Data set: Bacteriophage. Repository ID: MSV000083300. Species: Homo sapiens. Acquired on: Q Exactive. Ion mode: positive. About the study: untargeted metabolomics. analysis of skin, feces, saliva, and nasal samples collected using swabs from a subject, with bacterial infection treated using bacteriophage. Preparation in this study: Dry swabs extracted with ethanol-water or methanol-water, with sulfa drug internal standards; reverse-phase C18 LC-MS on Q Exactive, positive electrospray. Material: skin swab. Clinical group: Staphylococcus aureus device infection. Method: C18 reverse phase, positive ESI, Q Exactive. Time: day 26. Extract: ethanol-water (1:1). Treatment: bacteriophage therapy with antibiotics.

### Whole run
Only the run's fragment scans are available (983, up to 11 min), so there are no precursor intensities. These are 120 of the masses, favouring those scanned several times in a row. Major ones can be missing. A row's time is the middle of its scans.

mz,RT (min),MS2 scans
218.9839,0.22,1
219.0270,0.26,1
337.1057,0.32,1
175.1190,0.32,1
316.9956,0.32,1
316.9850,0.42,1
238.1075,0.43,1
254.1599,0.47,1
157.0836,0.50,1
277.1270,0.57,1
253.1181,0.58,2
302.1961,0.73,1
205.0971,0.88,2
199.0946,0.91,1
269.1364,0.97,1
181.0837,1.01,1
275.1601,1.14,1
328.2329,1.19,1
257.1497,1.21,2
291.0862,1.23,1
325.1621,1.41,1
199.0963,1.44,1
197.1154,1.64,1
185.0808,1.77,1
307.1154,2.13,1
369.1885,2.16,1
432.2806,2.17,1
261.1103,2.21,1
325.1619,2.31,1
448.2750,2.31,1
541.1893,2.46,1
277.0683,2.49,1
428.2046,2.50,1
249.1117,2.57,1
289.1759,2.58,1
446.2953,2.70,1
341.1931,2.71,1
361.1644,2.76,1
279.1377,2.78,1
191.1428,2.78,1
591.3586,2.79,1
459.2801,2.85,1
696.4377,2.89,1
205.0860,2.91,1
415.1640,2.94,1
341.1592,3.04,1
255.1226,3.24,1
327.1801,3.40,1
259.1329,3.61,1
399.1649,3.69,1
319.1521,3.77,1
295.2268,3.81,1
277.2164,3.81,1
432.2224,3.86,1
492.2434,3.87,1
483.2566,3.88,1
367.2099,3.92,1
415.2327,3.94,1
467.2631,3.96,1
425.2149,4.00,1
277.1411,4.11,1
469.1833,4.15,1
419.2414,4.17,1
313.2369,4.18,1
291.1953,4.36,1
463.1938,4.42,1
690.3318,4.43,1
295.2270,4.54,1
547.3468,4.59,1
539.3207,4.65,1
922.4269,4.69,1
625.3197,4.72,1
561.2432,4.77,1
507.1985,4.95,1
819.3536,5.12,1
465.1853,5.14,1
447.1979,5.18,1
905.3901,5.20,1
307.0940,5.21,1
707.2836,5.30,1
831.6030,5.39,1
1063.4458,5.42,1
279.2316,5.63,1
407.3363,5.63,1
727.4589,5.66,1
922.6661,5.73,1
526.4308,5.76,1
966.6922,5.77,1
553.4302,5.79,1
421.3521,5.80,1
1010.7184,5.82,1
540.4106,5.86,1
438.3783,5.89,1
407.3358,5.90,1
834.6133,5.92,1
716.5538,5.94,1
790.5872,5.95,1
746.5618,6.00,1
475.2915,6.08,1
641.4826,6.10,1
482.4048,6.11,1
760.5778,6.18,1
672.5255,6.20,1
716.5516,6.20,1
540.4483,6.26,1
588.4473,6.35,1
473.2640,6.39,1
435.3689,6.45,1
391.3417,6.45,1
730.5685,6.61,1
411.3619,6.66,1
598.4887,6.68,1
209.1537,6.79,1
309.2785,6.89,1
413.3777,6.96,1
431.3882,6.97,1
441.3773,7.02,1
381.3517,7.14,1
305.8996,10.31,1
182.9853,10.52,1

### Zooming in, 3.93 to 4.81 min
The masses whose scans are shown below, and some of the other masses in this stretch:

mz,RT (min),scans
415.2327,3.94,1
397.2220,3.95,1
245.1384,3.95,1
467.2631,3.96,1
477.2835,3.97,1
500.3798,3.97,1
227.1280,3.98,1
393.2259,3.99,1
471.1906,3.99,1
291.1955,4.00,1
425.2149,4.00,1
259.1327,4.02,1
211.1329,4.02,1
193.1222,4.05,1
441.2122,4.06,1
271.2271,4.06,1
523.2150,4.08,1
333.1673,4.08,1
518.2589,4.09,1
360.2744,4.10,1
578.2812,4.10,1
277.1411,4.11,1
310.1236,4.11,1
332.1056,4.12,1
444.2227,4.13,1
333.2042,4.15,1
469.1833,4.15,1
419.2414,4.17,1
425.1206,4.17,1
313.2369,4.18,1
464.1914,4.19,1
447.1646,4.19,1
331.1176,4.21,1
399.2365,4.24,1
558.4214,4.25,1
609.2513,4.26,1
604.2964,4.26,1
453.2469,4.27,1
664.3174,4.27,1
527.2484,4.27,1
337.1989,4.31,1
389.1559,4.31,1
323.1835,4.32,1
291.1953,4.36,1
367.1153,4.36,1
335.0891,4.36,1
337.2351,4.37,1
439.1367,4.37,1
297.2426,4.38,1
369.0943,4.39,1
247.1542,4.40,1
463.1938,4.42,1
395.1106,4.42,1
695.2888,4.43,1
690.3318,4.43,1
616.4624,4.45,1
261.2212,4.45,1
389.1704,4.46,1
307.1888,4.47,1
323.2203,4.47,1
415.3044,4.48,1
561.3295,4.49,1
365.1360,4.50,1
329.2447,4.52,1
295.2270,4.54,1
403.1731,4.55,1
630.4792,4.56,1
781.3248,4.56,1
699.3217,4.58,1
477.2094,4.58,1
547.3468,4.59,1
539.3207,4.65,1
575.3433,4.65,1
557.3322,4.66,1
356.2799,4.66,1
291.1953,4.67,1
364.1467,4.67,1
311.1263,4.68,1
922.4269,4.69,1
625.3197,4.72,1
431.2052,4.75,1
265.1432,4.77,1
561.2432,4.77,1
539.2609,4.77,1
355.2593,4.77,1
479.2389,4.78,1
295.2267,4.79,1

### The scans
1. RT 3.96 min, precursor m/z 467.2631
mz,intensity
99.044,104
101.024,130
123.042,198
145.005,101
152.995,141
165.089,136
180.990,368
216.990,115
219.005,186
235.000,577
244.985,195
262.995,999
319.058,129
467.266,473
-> By mass alone: 101.024 C4H5O3+, 99.044 C5H7O2+.

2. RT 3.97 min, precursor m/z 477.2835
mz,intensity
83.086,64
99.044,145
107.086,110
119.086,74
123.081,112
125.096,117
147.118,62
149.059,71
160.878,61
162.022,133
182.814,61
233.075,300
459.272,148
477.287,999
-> Precursor loses H2O to 459.272. By mass alone: 125.096 C8H13O+, 123.081 C8H11O+, 119.086 C9H11+, 107.086 C8H11+, 99.044 C5H7O2+, 83.086 C6H11+.

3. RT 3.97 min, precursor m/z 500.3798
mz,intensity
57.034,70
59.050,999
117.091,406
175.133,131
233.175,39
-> Likely PPG (8), CC(O)COC(C)COC(C)COC(C)COC(C)COC(C)COC(C)COC(C)CO (C24H50O9, [M+NH4]+). Estimated probability 0.72. Likely class: Organooxygen compounds.
Possible structures for C24H50O9 [M+NH4]+ (probability): PPG (8), CC(O)COC(C)COC(C)COC(C)COC(C)COC(C)COC(C)COC(C)CO (0.72); CC(O)COC(C)COC(C)COC(C)COCC(C)OCC(C)OCC(C)OCC(C)O (0.06); none of these (0.22)
Peaks: 175.133: C9H19O3+; 117.091: C6H13O2+; 59.050: C3H7O+; 57.034: C3H5O+

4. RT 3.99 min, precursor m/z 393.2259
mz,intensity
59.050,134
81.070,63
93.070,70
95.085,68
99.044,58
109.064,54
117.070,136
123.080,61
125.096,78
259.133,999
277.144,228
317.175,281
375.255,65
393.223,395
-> By mass alone: 125.096 C8H13O+, 123.080 C8H11O+, 117.070 C9H9+, 99.044 C5H7O2+, 95.085 C7H11+, 93.070 C7H9+, 81.070 C6H9+. Tentative formulas, best first: C22H33O6+ 0.25.

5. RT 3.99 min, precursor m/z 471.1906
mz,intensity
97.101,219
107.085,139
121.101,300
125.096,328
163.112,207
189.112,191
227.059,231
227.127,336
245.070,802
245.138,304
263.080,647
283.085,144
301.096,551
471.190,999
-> By mass alone: 125.096 C8H13O+, 121.101 C9H13+, 107.085 C8H11+, 97.101 C7H13+. Tentative formulas, best first: C20H31N4O7S+ 0.14.

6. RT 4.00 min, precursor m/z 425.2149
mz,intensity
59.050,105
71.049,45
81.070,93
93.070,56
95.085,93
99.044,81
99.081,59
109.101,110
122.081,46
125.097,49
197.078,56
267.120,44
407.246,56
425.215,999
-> C20H34NaO8+; most likely C20H34O8 as [M+Na]+. No structure assigned. This scan alone may not settle the call. Estimated probability 0.83.
Peaks: 425.215: C20H34NaO8+ precursor; 267.120: C12H20NaO5+; 197.078: C8H14NaO4+; 125.097: C8H13O+; 109.101: C8H13+; 99.081: C6H11O+; 99.044: C5H7O2+; 95.085: C7H11+; 93.070: C7H9+; 81.070: C6H9+; 71.049: C4H7O+; 59.050: C3H7O+

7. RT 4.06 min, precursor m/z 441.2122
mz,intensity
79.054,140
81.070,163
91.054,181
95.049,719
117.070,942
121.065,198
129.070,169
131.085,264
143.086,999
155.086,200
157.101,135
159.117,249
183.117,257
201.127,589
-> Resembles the [M+H]+ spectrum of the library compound (C=CC1(C)CC(OC(=O)C(=CCOC(C)=O)CO)C(C(=C)C(=O)OC)C(O)C1C(=C)CO, m/z 453.2119); the precursor differs by -C. Likely C22H32O9, observed as [M+H]+. The formula is firmer than the structure.
Peaks: 201.127: C14H17O+; 183.117: C14H15+; 159.117: C12H15+; 157.101: C12H13+; 155.086: C12H11+; 143.086: C11H11+; 131.085: C10H11+; 129.070: C10H9+; 121.065: C8H9O+; 117.070: C9H9+; 95.049: C6H7O+; 91.054: C7H7+; 81.070: C6H9+; 79.054: C6H7+

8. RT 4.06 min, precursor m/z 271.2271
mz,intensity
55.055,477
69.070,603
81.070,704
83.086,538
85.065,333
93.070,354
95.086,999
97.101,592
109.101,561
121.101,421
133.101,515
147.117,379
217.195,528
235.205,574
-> Composition C16H31O3+; not identified further. Estimated probability 1.00. Likely class: Fatty Acyls.
Peaks: 235.205: C16H27O+; 217.195: C16H25+; 147.117: C11H15+; 133.101: C10H13+; 121.101: C9H13+; 109.101: C8H13+; 97.101: C7H13+; 95.086: C7H11+; 93.070: C7H9+; 85.065: C5H9O+; 83.086: C6H11+; 81.070: C6H9+; 69.070: C5H9+; 55.055: C4H7+

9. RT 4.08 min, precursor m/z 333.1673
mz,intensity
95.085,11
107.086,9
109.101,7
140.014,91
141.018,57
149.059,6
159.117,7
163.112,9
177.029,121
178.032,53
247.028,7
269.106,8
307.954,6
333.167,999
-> Tentative composition C17H26NaO5+. This scan alone may not settle the call.

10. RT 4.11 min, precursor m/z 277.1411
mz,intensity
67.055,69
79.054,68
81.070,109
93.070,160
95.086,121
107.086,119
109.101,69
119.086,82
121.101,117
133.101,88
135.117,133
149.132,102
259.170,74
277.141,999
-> C14H22NaO4+; most likely C14H22O4 as [M+Na]+. No structure assigned. Estimated probability 0.79.
Peaks: 277.141: C14H22NaO4+ precursor; 149.132: C11H17+; 135.117: C10H15+; 133.101: C10H13+; 121.101: C9H13+; 119.086: C9H11+; 109.101: C8H13+; 107.086: C8H11+; 95.086: C7H11+; 93.070: C7H9+; 81.070: C6H9+; 79.054: C6H7+; 67.055: C5H7+

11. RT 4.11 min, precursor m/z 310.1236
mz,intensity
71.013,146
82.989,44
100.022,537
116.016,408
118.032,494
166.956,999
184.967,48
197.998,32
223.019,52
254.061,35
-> Tentative composition C12H25NO4PS+. Estimated probability 0.67.
Possible structures for C12H24NO4PS [M+H]+ (probability): CCCCOP(=O)(OCCCC)SC=CC(=O)NC (in silico) (0.13); none of these (0.87)
Peaks: 223.019: C7H12O4PS+; 166.956: C3H4O4PS+; 118.032: C4H8NOS+; 116.016: C4H6NOS+; 100.022: C4H6NS+; 82.989: H4O3P+

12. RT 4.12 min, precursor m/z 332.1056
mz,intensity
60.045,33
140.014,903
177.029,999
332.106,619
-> Tentative composition C12H24NNaO4PS+. Estimated probability 0.52.
Peaks: 332.106: C12H24NNaO4PS+ precursor; 177.029: C4H11NaO4P+

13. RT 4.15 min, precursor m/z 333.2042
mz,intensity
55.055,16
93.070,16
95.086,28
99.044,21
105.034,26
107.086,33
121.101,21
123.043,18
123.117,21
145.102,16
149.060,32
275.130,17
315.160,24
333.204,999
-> Tentative composition C18H30NaO4+. This scan alone may not settle the call. Estimated probability 0.72.
Peaks: 333.204: C18H30NaO4+ precursor; 149.060: C9H9O2+; 145.102: C11H13+; 123.117: C9H15+; 121.101: C9H13+; 107.086: C8H11+; 105.034: C7H5O+; 99.044: C5H7O2+; 95.086: C7H11+; 93.070: C7H9+; 55.055: C4H7+

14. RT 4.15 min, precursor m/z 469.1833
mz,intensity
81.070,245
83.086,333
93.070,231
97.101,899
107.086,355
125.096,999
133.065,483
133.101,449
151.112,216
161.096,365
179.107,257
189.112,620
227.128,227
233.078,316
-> By mass alone: 151.112 C10H15O+, 133.101 C10H13+, 125.096 C8H13O+, 107.086 C8H11+, 97.101 C7H13+, 93.070 C7H9+, 83.086 C6H11+, 81.070 C6H9+. Tentative formulas, best first: C19H34O11P+ 0.47; C24H30NaO8+ 0.18.

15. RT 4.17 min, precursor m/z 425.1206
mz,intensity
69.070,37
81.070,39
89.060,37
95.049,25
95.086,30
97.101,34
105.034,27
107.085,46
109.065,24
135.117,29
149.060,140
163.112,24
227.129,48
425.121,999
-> Tentative composition C21H22NaO8+. This scan alone may not settle the call. Estimated probability 0.73.
Peaks: 425.121: C21H22NaO8+ precursor; 163.112: C11H15O+; 149.060: C9H9O2+; 135.117: C10H15+; 109.065: C7H9O+; 107.085: C8H11+; 105.034: C7H5O+; 97.101: C7H13+; 95.086: C7H11+; 95.049: C6H7O+; 89.060: C4H9O2+; 81.070: C6H9+; 69.070: C5H9+

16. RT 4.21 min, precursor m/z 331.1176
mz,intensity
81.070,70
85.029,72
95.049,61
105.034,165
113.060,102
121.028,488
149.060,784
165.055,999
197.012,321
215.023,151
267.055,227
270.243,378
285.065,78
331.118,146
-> Tentative composition C18H19O6+. Estimated probability 0.82.
Possible structures for C18H18O6 [M+H]+ (probability): O=C(OCCOCCOC(=O)c1ccc(O)cc1)c1ccccc1 (in silico) (0.09); O=C(OCCOCCOC(=O)c1ccccc1O)c1ccccc1 (in silico) (0.08); none of these (0.83)
Peaks: 331.118: C18H19O6+ precursor; 165.055: C9H9O3+; 149.060: C9H9O2+; 121.028: C7H5O2+; 113.060: C6H9O2+; 105.034: C7H5O+; 95.049: C6H7O+; 85.029: C4H5O2+; 81.070: C6H9+

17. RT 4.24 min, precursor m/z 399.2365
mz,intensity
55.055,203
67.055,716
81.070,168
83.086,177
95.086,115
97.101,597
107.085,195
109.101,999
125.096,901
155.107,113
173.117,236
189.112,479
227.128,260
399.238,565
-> C21H35O7+; most likely C21H34O7 as [M+H]+. No structure assigned. Estimated probability 0.72.
Peaks: 399.238: C21H35O7+ precursor; 227.128: C12H19O4+; 189.112: C9H17O4+; 173.117: C9H17O3+; 155.107: C9H15O2+; 125.096: C8H13O+; 109.101: C8H13+; 107.085: C8H11+; 97.101: C7H13+; 95.086: C7H11+; 83.086: C6H11+; 81.070: C6H9+; 67.055: C5H7+; 55.055: C4H7+

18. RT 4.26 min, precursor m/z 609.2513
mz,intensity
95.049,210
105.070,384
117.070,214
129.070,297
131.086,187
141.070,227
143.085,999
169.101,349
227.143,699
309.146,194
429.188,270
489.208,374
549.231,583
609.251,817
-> C28H42NaO13+; most likely C28H42O13 as [M+Na]+. No structure assigned. Estimated probability 0.85.
Peaks: 609.251: C28H42NaO13+ precursor; 549.231: C26H38NaO11+; 489.208: C24H34NaO9+; 429.188: C22H30NaO7+; 309.146: C18H22NaO3+; 227.143: C16H19O+; 169.101: C13H13+; 143.085: C11H11+; 141.070: C11H9+; 131.086: C10H11+; 129.070: C10H9+; 117.070: C9H9+; 105.070: C8H9+; 95.049: C6H7O+

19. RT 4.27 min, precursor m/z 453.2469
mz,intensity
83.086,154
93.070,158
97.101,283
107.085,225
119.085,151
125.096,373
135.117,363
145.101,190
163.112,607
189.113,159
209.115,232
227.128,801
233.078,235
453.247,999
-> The ion at 227.128 would be the monomer if this is a proton-bound dimer. By mass alone: 163.112 C11H15O+, 145.101 C11H13+, 135.117 C10H15+, 125.096 C8H13O+, 119.085 C9H11+, 107.085 C8H11+, 97.101 C7H13+, 93.070 C7H9+, 83.086 C6H11+.

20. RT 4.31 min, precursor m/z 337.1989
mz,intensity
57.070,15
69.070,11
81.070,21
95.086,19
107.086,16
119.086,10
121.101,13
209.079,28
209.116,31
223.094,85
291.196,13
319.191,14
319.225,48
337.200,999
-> Tentative composition C17H30NaO5+. Estimated probability 0.57.
Peaks: 337.200: C17H30NaO5+ precursor; 223.094: C10H16NaO4+; 209.116: C10H18NaO3+; 209.079: C9H14NaO4+; 121.101: C9H13+; 119.086: C9H11+; 107.086: C8H11+; 95.086: C7H11+; 81.070: C6H9+; 69.070: C5H9+; 57.070: C4H9+

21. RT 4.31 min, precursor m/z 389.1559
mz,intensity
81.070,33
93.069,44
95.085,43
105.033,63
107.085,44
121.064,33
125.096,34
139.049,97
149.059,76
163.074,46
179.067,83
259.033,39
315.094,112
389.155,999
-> By mass alone: 125.096 C8H13O+, 121.064 C8H9O+, 107.085 C8H11+, 95.085 C7H11+, 81.070 C6H9+.

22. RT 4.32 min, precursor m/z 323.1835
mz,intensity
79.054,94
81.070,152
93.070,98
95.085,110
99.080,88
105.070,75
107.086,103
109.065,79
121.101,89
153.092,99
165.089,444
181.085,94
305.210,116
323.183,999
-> By mass alone: 121.101 C9H13+, 109.065 C7H9O+, 107.086 C8H11+, 105.070 C8H9+, 99.080 C6H11O+, 95.085 C7H11+, 93.070 C7H9+, 81.070 C6H9+, 79.054 C6H7+.

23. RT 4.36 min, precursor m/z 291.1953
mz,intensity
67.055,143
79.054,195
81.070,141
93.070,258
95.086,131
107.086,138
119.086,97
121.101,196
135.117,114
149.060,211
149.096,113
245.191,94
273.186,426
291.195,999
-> Composition C18H27O3+; not identified further. Estimated probability 1.00.
Peaks: 291.195: C18H27O3+ precursor; 245.191: C17H25O+; 149.096: C10H13O+; 149.060: C9H9O2+; 135.117: C10H15+; 121.101: C9H13+; 119.086: C9H11+; 107.086: C8H11+; 95.086: C7H11+; 93.070: C7H9+; 81.070: C6H9+; 79.054: C6H7+; 67.055: C5H7+

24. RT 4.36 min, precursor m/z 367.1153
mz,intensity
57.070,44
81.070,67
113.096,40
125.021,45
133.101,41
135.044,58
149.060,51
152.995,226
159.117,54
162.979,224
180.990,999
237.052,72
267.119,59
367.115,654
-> Tentative formulas, best first: C14H24O9P+ 0.85; C16H24KO7+ 0.14. If C14H24O9P+: fragments: 237.052 C8H14O6P+, 180.990 C4H6O6P+, 162.979 C4H4O5P+, 159.117 C12H15+, 152.995 C3H6O5P+, 149.060 C9H9O2+, 135.044 C8H7O2+, 133.101 C10H13+, 113.096 C7H13O+, 81.070 C6H9+, 57.070 C4H9+.

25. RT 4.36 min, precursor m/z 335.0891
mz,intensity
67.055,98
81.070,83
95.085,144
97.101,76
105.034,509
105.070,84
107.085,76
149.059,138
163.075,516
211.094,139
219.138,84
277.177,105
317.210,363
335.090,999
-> Composition C18H16NaO5+; not identified further. This ion alone may not settle the call. Estimated probability 0.97.
Peaks: 335.090: C18H16NaO5+ precursor; 163.075: C10H11O2+; 149.059: C9H9O2+; 107.085: C8H11+; 105.070: C8H9+; 105.034: C7H5O+; 95.085: C7H11+; 81.070: C6H9+; 67.055: C5H7+

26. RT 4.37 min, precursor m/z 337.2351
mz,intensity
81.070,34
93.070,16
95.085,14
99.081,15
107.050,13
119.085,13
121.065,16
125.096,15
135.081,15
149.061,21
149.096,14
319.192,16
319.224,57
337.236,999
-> Tentative composition C18H34NaO4+. Estimated probability 0.59.
Peaks: 337.236: C18H34NaO4+ precursor; 319.224: C18H32NaO3+; 149.096: C10H13O+; 135.081: C9H11O+; 125.096: C8H13O+; 121.065: C8H9O+; 119.085: C9H11+; 107.050: C7H7O+; 99.081: C6H11O+; 95.085: C7H11+; 93.070: C7H9+; 81.070: C6H9+

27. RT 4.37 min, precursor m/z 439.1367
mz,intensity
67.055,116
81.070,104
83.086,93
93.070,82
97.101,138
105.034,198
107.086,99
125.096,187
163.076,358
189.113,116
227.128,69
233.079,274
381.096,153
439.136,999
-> C22H24NaO8+; most likely C22H24O8 as [M+Na]+. No structure assigned. Estimated probability 0.85.
Peaks: 439.136: C22H24NaO8+ precursor; 233.079: C11H14NaO4+; 227.128: C12H19O4+; 189.113: C9H17O4+; 163.076: C10H11O2+; 125.096: C8H13O+; 107.086: C8H11+; 105.034: C7H5O+; 97.101: C7H13+; 93.070: C7H9+; 83.086: C6H11+; 81.070: C6H9+; 67.055: C5H7+

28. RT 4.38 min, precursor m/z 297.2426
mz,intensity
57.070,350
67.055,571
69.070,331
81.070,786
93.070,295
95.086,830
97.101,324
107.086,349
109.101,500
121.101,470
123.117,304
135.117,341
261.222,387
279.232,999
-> Tentatively the lipid FA 18:1;O2 (C18H34O4, [M+H-H2O]+). Estimated probability 0.54.
Peaks: 279.232: C18H31O2+; 261.222: C18H29O+; 135.117: C10H15+; 123.117: C9H15+; 121.101: C9H13+; 109.101: C8H13+; 107.086: C8H11+; 97.101: C7H13+; 95.086: C7H11+; 93.070: C7H9+; 81.070: C6H9+; 69.070: C5H9+; 67.055: C5H7+; 57.070: C4H9+

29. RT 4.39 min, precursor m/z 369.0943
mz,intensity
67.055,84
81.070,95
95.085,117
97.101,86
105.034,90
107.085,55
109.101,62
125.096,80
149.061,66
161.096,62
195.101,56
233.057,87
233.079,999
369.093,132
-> Tentative composition C18H18NaO7+. Estimated probability 0.66.
Peaks: 369.093: C18H18NaO7+ precursor; 233.079: C11H14NaO4+; 233.057: C14H10NaO2+; 161.096: C11H13O+; 125.096: C8H13O+; 109.101: C8H13+; 107.085: C8H11+; 105.034: C7H5O+; 97.101: C7H13+; 95.085: C7H11+; 81.070: C6H9+; 67.055: C5H7+

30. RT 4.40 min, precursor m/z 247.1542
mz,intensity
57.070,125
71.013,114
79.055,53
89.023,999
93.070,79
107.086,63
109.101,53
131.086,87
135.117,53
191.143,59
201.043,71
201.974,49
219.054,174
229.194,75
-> Tentatively dibutyl (s)-malate, CCCCOC(=O)CC(O)C(=O)OCCCC (C12H22O5, [M+H]+). Estimated probability 0.53. Likely class: Hydroxy acids and derivatives.
Possible structures for C12H22O5 [M+H]+ (probability): dibutyl (s)-malate, CCCCOC(=O)CC(O)C(=O)OCCCC (0.53); none of these (0.47)
Peaks: 135.117: C10H15+; 131.086: C10H11+; 109.101: C8H13+; 107.086: C8H11+; 93.070: C7H9+; 89.023: C3H5O3+; 79.055: C6H7+; 71.013: C3H3O2+; 57.070: C4H9+

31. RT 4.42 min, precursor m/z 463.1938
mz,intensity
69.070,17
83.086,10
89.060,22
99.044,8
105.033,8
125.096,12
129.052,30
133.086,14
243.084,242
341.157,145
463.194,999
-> Tentative composition C22H32NaO9+. Estimated probability 0.76.
Peaks: 463.194: C22H32NaO9+ precursor; 341.157: C15H26NaO7+; 243.084: C9H16NaO6+; 133.086: C6H13O3+; 129.052: C4H10NaO3+; 125.096: C8H13O+; 89.060: C4H9O2+; 83.086: C6H11+; 69.070: C5H9+

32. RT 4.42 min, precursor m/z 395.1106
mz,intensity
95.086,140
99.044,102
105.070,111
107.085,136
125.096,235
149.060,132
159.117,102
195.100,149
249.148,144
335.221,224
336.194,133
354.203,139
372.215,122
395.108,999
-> C20H20NaO7+; most likely C20H20O7 as [M+Na]+. No structure assigned. This scan alone may not settle the call. Estimated probability 0.73.
Peaks: 395.108: C20H20NaO7+ precursor; 159.117: C12H15+; 149.060: C9H9O2+; 125.096: C8H13O+; 107.085: C8H11+; 105.070: C8H9+; 99.044: C5H7O2+; 95.086: C7H11+

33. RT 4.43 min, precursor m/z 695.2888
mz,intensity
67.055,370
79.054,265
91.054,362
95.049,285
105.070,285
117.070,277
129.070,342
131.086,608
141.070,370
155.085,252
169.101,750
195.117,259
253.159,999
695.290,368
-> C32H48NaO15+; most likely C32H48O15 as [M+Na]+. No structure assigned. This ion alone may not settle the call. Estimated probability 0.76.
Peaks: 695.290: C32H48NaO15+ precursor; 253.159: C18H21O+; 195.117: C15H15+; 169.101: C13H13+; 155.085: C12H11+; 141.070: C11H9+; 131.086: C10H11+; 129.070: C10H9+; 117.070: C9H9+; 105.070: C8H9+; 95.049: C6H7O+; 91.054: C7H7+; 79.054: C6H7+; 67.055: C5H7+

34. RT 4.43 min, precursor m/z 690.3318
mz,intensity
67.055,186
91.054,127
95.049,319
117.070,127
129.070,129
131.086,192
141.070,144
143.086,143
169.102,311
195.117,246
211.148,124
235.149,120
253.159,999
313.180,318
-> Comes out with scan 33, and together they fit one molecule, C32H48O15, as [M+Na]+ there and [M+NH4]+ here. So this ion is probably C32H52NO15+.
Peaks: 313.180: C20H25O3+; 253.159: C18H21O+; 235.149: C18H19+; 211.148: C16H19+; 195.117: C15H15+; 169.102: C13H13+; 143.086: C11H11+; 141.070: C11H9+; 131.086: C10H11+; 129.070: C10H9+; 117.070: C9H9+; 95.049: C6H7O+; 91.054: C7H7+; 67.055: C5H7+

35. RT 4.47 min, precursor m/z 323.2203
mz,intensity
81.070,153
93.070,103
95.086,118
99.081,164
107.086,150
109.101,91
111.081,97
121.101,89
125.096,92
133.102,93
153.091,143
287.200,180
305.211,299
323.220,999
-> Precursor loses 2 H2O to 287.200. By mass alone: 153.091 C9H13O2+, 133.102 C10H13+, 125.096 C8H13O+, 111.081 C7H11O+, 109.101 C8H13+, 107.086 C8H11+, 99.081 C6H11O+, 95.086 C7H11+, 93.070 C7H9+, 81.070 C6H9+. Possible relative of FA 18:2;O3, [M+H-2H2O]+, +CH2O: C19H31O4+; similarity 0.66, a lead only.

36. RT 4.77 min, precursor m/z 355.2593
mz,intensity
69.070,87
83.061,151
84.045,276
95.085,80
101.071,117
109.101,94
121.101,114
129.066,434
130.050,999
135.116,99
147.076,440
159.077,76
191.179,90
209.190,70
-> C19H35N2O4+; most likely C19H34N2O4 as [M+H]+. No structure assigned. Estimated probability 0.95. Likely class: Carboxylic acids and derivatives.
Peaks: 209.190: C14H25O+; 191.179: C14H23+; 159.077: C6H11N2O3+; 147.076: C5H11N2O3+; 135.116: C10H15+; 130.050: C5H8NO3+; 129.066: C5H9N2O2+; 121.101: C9H13+; 109.101: C8H13+; 101.071: C4H9N2O+; 95.085: C7H11+; 84.045: C4H6NO+; 83.061: C4H7N2+; 69.070: C5H9+

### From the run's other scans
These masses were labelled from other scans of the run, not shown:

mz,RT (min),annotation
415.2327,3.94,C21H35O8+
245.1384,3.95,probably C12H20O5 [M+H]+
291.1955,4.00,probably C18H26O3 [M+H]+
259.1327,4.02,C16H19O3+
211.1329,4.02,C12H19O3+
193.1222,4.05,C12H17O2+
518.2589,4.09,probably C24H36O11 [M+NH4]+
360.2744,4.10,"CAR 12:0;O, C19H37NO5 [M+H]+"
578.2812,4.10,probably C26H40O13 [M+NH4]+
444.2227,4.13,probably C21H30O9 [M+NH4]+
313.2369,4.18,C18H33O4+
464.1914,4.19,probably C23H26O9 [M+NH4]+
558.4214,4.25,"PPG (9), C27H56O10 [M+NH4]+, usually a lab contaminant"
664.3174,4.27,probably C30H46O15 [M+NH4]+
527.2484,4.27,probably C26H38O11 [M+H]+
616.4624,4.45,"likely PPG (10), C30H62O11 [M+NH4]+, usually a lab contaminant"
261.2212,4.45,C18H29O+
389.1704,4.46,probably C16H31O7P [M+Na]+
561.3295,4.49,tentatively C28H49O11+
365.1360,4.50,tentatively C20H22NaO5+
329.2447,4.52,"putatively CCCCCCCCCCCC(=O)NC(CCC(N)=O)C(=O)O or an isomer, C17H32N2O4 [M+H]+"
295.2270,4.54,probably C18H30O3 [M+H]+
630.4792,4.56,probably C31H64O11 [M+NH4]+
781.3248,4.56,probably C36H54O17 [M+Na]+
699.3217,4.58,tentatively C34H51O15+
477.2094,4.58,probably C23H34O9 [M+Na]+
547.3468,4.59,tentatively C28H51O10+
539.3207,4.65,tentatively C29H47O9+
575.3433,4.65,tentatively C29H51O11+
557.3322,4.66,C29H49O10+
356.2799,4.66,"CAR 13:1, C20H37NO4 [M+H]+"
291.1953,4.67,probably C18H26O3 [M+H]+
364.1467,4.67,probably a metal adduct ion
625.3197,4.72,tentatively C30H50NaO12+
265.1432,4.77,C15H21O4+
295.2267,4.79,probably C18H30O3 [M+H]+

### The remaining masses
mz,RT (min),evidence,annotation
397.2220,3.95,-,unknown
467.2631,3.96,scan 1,unknown
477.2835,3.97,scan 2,unknown
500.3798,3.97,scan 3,"likely PPG (8), C24H50O9 [M+NH4]+, usually a lab contaminant"
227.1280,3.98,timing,probably [M+H-H2O]+ of the molecule that gives 245.1384 (C12H20O5)
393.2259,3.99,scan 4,unknown
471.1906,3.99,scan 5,unknown
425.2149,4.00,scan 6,probably C20H34O8 [M+Na]+
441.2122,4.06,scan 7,probably C22H32O9 [M+H]+
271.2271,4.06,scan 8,C16H31O3+
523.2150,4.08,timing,probably [M+Na]+ of the molecule that gives 518.2589 (C24H36O11)
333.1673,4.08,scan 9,tentatively C17H26NaO5+
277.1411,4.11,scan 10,probably C14H22O4 [M+Na]+
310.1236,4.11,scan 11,tentatively C12H25NO4PS+
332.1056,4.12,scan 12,tentatively C12H24NNaO4PS+
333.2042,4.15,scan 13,tentatively C18H30NaO4+
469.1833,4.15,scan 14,unknown
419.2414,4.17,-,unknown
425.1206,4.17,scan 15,tentatively C21H22NaO8+
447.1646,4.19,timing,probably [M+H]+ of the molecule that gives 464.1914 (C23H26O9)
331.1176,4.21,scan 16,tentatively C18H19O6+
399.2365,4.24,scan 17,probably C21H34O7 [M+H]+
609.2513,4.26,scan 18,probably C28H42O13 [M+Na]+
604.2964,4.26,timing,probably [M+NH4]+ of the molecule that gives 609.2513 (C28H42O13)
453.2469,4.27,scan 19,unknown
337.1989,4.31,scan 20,tentatively C17H30NaO5+
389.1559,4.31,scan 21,unknown
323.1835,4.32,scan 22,unknown
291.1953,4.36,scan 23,C18H27O3+
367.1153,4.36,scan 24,unknown
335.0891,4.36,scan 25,probably C18H16NaO5+
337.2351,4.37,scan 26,tentatively C18H34NaO4+
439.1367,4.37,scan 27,probably C22H24O8 [M+Na]+
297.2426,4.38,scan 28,"tentatively FA 18:1;O2, C18H34O4 [M+H-H2O]+"
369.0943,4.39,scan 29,tentatively C18H18NaO7+
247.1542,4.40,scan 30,"tentatively dibutyl (s)-malate, C12H22O5 [M+H]+, usually a lab contaminant"
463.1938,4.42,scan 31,tentatively C22H32NaO9+
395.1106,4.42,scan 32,probably C20H20O7 [M+Na]+
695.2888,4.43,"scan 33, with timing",probably [M+Na]+ of the molecule that gives 690.3318 (C32H48O15)
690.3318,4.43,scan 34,probably C32H48O15 [M+NH4]+
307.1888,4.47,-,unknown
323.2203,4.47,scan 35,unknown
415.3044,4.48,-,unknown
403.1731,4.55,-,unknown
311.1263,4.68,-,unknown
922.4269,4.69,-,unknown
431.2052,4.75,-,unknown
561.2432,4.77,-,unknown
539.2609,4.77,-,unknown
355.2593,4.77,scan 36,probably C19H34N2O4 [M+H]+
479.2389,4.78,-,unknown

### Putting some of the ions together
- At 3.95 min, 2 masses probably come from one molecule, C12H20O5: 245.1384 [M+H]+ and 227.1280 [M+H-H2O]+.
- At 4.09 min, 2 masses probably come from one molecule, C24H36O11: 518.2589 [M+NH4]+ and 523.2150 [M+Na]+.
- At 4.19 min, 2 masses probably come from one molecule, C23H26O9: 464.1914 [M+NH4]+ and 447.1646 [M+H]+.
- At 4.26 min, 2 masses probably come from one molecule, C28H42O13: 609.2513 [M+Na]+ and 604.2964 [M+NH4]+.
- At 4.43 min, 2 masses probably come from one molecule, C32H48O15: 690.3318 [M+NH4]+ and 695.2888 [M+Na]+.